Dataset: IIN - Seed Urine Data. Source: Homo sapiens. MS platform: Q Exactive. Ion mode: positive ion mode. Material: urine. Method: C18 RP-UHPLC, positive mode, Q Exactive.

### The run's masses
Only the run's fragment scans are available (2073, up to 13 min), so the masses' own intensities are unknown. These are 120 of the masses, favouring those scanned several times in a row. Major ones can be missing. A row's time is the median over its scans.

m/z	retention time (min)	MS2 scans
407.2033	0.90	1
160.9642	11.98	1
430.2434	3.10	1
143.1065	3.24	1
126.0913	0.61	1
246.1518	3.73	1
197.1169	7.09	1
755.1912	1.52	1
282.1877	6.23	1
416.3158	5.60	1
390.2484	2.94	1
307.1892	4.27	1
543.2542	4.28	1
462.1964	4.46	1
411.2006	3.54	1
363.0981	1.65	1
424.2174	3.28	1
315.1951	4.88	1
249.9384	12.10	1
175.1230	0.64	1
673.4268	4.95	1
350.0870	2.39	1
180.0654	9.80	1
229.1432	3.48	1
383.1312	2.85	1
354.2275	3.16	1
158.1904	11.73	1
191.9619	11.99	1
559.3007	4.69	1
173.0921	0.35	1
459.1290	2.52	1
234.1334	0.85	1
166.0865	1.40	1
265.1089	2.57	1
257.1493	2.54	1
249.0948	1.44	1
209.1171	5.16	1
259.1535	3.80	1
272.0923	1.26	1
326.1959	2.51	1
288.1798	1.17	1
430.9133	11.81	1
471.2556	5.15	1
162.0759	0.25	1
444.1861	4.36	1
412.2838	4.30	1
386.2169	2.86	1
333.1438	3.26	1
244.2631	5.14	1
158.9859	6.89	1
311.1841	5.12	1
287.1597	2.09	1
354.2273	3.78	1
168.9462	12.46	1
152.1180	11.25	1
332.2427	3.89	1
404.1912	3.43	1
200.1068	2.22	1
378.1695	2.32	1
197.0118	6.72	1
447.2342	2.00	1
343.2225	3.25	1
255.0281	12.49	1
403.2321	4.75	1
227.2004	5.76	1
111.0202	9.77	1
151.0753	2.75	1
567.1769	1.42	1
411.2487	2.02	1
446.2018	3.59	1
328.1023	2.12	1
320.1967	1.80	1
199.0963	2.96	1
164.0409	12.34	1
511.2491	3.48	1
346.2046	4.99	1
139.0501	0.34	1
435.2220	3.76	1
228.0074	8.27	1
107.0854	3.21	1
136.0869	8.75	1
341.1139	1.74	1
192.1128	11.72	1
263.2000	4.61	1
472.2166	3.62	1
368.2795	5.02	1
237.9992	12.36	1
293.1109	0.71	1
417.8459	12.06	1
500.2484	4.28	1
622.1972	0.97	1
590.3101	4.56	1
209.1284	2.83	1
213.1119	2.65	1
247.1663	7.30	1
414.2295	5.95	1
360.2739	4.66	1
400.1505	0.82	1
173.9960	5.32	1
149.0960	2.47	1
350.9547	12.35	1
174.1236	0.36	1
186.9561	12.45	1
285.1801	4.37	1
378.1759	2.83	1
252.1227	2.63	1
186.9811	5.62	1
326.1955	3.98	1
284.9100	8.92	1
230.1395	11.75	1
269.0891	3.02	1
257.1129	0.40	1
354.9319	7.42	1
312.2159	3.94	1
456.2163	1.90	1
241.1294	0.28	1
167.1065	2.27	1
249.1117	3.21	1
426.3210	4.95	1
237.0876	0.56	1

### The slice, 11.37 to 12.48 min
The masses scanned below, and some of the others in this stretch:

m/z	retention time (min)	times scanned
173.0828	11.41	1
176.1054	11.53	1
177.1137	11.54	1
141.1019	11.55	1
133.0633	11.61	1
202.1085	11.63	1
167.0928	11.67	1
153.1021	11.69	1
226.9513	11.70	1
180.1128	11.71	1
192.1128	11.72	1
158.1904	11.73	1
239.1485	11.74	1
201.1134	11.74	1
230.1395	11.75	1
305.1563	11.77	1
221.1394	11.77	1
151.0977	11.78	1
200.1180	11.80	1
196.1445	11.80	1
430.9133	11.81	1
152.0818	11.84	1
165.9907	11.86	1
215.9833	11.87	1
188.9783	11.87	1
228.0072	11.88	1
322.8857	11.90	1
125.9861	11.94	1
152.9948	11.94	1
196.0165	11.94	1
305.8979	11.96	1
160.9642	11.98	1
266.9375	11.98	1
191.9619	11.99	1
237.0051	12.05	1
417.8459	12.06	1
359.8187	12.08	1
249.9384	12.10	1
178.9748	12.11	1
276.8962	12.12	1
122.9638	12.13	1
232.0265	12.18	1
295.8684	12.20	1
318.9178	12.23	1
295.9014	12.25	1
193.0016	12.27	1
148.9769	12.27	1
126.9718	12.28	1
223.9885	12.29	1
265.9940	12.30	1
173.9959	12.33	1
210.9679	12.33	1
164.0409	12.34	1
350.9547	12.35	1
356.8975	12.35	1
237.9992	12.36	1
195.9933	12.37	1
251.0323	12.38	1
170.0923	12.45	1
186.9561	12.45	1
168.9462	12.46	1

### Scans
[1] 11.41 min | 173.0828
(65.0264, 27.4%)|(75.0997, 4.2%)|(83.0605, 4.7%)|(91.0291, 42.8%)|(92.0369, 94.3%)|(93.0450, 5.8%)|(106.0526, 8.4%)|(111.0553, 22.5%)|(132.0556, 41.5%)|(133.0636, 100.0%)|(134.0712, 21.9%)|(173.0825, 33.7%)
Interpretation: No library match. Formula candidates: C9H9N4+ 0.53. If right, neutral C9H8N4, [M+H]+. Under C9H9N4+: peaks explained: 134.0712 C7H8N3+, 132.0556 C7H6N3+, 93.0450 C5H5N2+, 91.0291 C5H3N2+.

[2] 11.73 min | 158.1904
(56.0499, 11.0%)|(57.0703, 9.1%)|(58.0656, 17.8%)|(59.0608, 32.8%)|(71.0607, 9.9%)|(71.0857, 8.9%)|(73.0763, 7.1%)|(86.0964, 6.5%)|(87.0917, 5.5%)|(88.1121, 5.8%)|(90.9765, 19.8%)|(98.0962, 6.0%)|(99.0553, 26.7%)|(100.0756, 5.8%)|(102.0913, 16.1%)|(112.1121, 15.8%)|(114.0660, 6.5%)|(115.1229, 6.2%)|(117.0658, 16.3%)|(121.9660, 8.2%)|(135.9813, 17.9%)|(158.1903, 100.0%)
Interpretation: Likely formula C10H23N ([M+H]+, ion C10H24N+).

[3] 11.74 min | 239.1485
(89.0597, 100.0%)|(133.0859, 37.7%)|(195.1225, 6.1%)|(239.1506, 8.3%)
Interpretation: [M+H]+ of C10H22O6, probably pentaethylene glycol, OCCOCCOCCOCCOCCO.
Peak formulas, by exact mass: 89.0597 C4H9O2+ from *CCOCCO; 133.0859 C6H13O3+ from *CCOCCOCCO; 195.1225 C8H19O5+ (C2H4O lost); 239.1506 precursor
Possible structures for C10H22O6 [M+H]+ (probability): 0.90 pentaethylene glycol, OCCOCCOCCOCCOCCO; 0.10 something else

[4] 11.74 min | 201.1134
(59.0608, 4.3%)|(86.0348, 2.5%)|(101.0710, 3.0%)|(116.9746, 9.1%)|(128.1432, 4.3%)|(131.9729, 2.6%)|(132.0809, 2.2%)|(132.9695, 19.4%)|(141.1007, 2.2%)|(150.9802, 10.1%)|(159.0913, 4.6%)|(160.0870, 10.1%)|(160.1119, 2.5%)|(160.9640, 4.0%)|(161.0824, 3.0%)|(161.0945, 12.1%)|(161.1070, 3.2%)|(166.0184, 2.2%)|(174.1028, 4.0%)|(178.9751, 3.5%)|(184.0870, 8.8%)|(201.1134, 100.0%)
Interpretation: Best ion formula, uncertain: C11H13N4+. The call may need more than this one scan.

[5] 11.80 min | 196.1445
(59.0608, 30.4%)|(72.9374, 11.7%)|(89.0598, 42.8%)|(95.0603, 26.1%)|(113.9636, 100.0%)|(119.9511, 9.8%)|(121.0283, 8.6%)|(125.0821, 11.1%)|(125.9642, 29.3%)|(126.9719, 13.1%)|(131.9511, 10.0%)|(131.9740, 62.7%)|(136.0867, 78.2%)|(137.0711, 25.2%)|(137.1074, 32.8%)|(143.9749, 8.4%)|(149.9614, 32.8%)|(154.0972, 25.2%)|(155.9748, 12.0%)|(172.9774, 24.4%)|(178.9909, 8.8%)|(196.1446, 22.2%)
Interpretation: Best ion formula, uncertain: C10H18N3O+. A better scan would help confirm this.

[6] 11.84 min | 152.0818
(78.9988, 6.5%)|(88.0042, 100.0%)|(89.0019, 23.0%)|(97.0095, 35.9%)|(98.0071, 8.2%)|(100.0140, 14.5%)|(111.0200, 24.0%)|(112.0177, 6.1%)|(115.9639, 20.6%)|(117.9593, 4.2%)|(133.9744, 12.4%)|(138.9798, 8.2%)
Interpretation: Composition C7H10N3O+; not identified further. A better scan would help confirm this. Some main peaks are unassigned, so the spectrum may be mixed.

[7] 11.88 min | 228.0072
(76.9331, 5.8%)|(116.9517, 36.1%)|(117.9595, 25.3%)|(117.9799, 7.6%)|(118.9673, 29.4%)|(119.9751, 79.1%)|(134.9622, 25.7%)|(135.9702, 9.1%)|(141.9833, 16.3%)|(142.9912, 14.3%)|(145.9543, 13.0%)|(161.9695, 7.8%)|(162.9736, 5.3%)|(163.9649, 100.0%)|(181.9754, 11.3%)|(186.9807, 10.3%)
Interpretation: Reads as inorganic or metal-containing ion.

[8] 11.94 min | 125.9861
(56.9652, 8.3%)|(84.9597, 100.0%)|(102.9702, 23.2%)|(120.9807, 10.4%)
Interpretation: Probably not a sample metabolite as such: calcium adduct ion, CaC3H4NO2+.

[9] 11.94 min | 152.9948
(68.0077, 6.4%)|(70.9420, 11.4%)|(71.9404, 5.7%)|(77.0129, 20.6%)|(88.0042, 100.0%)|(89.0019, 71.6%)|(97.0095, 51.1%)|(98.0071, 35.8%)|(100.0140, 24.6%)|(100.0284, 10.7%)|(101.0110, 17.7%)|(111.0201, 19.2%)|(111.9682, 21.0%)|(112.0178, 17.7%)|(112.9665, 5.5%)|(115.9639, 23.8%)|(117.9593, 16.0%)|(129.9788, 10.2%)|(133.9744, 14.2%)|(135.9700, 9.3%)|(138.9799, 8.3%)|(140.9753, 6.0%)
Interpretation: Reads as inorganic or metal-containing ion. A better scan would help confirm this.

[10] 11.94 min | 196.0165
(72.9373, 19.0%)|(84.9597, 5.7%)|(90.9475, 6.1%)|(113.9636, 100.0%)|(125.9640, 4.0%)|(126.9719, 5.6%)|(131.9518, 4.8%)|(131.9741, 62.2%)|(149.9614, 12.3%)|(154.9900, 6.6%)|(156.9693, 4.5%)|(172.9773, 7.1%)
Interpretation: Reads as inorganic or metal-containing ion.

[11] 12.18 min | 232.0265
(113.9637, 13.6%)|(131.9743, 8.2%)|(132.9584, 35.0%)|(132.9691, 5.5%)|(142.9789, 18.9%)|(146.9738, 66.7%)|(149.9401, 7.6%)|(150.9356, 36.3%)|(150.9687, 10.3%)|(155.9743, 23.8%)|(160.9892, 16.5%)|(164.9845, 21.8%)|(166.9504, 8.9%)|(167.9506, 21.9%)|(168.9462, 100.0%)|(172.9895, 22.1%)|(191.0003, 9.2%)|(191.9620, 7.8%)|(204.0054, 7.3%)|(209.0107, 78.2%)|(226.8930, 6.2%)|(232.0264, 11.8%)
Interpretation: Reads as inorganic or metal-containing ion.

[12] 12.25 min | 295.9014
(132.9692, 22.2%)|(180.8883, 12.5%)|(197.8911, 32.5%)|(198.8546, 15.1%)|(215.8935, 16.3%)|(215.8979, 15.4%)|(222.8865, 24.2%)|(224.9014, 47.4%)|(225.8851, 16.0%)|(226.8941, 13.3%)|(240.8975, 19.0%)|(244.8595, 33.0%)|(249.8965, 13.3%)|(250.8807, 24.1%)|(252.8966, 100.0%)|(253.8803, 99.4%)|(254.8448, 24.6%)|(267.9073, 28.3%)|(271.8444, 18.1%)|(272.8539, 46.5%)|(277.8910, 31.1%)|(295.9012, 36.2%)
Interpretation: Reads as inorganic or metal-containing ion.

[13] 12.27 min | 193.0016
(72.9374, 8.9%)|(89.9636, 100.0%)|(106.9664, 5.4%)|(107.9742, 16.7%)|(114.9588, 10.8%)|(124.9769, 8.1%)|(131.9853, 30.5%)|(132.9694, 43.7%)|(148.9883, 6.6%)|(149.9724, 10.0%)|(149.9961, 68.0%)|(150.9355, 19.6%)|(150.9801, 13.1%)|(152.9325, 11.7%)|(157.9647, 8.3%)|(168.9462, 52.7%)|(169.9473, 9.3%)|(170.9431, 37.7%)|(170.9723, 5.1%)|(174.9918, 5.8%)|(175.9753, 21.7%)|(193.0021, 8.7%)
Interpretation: Reads as inorganic or metal-containing ion.

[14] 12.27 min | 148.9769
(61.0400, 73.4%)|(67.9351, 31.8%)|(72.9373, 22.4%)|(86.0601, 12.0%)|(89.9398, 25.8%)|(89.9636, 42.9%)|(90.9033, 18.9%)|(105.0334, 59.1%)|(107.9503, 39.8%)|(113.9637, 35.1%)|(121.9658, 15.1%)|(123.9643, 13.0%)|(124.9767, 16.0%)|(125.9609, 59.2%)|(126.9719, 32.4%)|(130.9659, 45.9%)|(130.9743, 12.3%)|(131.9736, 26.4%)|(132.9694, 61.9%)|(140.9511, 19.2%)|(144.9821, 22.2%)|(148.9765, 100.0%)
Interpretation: Reads as inorganic or metal-containing ion.

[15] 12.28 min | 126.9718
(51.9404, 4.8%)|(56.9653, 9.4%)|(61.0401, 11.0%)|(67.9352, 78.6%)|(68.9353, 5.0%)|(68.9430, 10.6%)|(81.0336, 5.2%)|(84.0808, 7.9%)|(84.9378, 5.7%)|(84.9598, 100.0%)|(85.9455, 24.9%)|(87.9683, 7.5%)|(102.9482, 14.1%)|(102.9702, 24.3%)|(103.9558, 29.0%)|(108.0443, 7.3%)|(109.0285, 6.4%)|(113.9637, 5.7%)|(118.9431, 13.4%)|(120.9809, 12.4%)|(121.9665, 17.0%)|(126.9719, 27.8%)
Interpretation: Reads as inorganic or metal-containing ion.

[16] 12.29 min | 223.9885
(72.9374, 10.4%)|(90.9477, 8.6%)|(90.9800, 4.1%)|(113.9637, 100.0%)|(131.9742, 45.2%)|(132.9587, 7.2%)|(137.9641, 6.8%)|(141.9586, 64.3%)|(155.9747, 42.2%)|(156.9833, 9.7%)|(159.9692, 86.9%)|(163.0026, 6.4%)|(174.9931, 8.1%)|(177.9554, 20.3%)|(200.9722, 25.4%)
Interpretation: Reads as inorganic or metal-containing ion.

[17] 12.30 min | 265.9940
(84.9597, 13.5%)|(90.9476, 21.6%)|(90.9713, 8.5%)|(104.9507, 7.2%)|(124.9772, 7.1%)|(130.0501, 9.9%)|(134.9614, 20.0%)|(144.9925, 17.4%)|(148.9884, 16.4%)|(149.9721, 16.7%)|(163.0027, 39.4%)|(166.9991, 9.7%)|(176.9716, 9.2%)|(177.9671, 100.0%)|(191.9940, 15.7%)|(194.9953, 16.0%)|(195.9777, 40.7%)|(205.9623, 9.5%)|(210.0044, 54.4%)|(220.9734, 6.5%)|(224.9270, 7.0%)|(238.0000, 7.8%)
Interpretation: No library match. No confident formula. Precursor loses C2H2O3 to 191.9940.

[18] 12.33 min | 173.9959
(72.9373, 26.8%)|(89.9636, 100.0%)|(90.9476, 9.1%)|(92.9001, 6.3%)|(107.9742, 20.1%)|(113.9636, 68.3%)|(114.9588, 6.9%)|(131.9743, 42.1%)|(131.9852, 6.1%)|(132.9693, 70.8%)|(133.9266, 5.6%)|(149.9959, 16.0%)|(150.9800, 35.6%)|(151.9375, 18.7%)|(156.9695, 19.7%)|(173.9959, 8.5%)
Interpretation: Reads as inorganic or metal-containing ion.

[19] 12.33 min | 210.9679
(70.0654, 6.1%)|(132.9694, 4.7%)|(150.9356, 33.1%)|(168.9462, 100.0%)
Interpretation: Reads as inorganic or metal-containing ion.

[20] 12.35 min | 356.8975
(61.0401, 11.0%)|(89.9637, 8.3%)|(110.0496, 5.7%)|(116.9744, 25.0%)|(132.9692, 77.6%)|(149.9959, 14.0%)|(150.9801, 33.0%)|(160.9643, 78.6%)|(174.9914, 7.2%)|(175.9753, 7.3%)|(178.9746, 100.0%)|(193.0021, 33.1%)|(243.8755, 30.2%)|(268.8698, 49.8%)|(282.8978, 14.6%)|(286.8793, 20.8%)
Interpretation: Reads as inorganic or metal-containing ion.

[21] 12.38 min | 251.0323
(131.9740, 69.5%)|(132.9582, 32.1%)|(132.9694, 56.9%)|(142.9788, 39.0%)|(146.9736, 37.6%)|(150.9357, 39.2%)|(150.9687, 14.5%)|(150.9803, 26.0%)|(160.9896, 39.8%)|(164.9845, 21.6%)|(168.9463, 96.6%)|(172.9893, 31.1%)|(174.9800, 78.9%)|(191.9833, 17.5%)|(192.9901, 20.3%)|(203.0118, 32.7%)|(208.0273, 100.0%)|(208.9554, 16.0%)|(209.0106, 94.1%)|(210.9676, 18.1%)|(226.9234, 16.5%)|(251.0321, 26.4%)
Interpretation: Reads as inorganic or metal-containing ion.

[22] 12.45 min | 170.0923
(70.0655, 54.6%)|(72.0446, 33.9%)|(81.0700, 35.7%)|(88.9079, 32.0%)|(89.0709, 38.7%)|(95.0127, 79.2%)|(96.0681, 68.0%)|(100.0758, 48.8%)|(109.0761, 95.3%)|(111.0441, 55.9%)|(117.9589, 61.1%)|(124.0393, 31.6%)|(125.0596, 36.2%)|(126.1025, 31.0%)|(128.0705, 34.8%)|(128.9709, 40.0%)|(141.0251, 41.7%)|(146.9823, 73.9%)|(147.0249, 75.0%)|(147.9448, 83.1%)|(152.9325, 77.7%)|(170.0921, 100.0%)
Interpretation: Likely formula C7H11N3O2 ([M+H]+, ion C7H12N3O2+).

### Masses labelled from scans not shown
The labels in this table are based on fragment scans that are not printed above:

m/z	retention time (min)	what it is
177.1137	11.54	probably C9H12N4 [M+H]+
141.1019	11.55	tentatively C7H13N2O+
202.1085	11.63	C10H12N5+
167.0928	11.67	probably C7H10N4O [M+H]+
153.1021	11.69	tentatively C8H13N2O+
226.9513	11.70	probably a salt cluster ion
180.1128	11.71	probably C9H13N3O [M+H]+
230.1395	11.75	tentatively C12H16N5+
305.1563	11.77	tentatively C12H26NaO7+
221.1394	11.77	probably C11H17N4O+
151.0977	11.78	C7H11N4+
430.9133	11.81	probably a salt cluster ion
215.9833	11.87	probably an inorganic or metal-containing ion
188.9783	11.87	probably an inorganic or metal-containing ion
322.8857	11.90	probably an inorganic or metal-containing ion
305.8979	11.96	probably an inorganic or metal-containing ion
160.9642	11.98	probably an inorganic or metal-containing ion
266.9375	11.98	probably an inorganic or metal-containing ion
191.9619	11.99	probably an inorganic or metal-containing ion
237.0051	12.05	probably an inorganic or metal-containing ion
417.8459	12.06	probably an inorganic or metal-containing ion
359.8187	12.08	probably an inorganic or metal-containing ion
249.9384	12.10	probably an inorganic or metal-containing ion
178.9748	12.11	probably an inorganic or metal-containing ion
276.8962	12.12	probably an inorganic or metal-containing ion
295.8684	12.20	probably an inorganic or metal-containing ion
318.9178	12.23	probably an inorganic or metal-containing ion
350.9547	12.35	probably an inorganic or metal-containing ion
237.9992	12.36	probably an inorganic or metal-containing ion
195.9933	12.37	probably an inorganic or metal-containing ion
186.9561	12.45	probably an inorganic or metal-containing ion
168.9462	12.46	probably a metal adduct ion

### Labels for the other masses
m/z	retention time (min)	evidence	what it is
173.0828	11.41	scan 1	no label
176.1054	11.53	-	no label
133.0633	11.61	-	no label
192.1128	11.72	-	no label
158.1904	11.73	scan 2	probably C10H23N [M+H]+
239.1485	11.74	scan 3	likely pentaethylene glycol, C10H22O6 [M+H]+, usually a lab contaminant
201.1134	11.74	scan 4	tentatively C11H13N4+
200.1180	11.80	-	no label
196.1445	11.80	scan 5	tentatively C10H18N3O+
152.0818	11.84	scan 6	probably C7H10N3O+ (the spectrum may be mixed)
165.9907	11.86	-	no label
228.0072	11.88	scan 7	probably an inorganic or metal-containing ion
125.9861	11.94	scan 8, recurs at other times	probably a calcium adduct ion (perhaps background, or a peak's tail)
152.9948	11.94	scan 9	probably an inorganic or metal-containing ion
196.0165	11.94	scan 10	probably an inorganic or metal-containing ion
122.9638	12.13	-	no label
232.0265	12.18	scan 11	probably an inorganic or metal-containing ion
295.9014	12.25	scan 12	probably an inorganic or metal-containing ion
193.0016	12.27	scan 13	probably an inorganic or metal-containing ion
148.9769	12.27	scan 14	probably an inorganic or metal-containing ion
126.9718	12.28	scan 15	probably an inorganic or metal-containing ion
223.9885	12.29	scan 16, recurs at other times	probably an inorganic or metal-containing ion (perhaps background, or a peak's tail)
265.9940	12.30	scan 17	no label
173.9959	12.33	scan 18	probably an inorganic or metal-containing ion
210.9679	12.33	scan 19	probably an inorganic or metal-containing ion
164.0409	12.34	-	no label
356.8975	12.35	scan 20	probably an inorganic or metal-containing ion
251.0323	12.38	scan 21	probably an inorganic or metal-containing ion
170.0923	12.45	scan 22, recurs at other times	probably C7H11N3O2 [M+H]+ (perhaps background, or a peak's tail)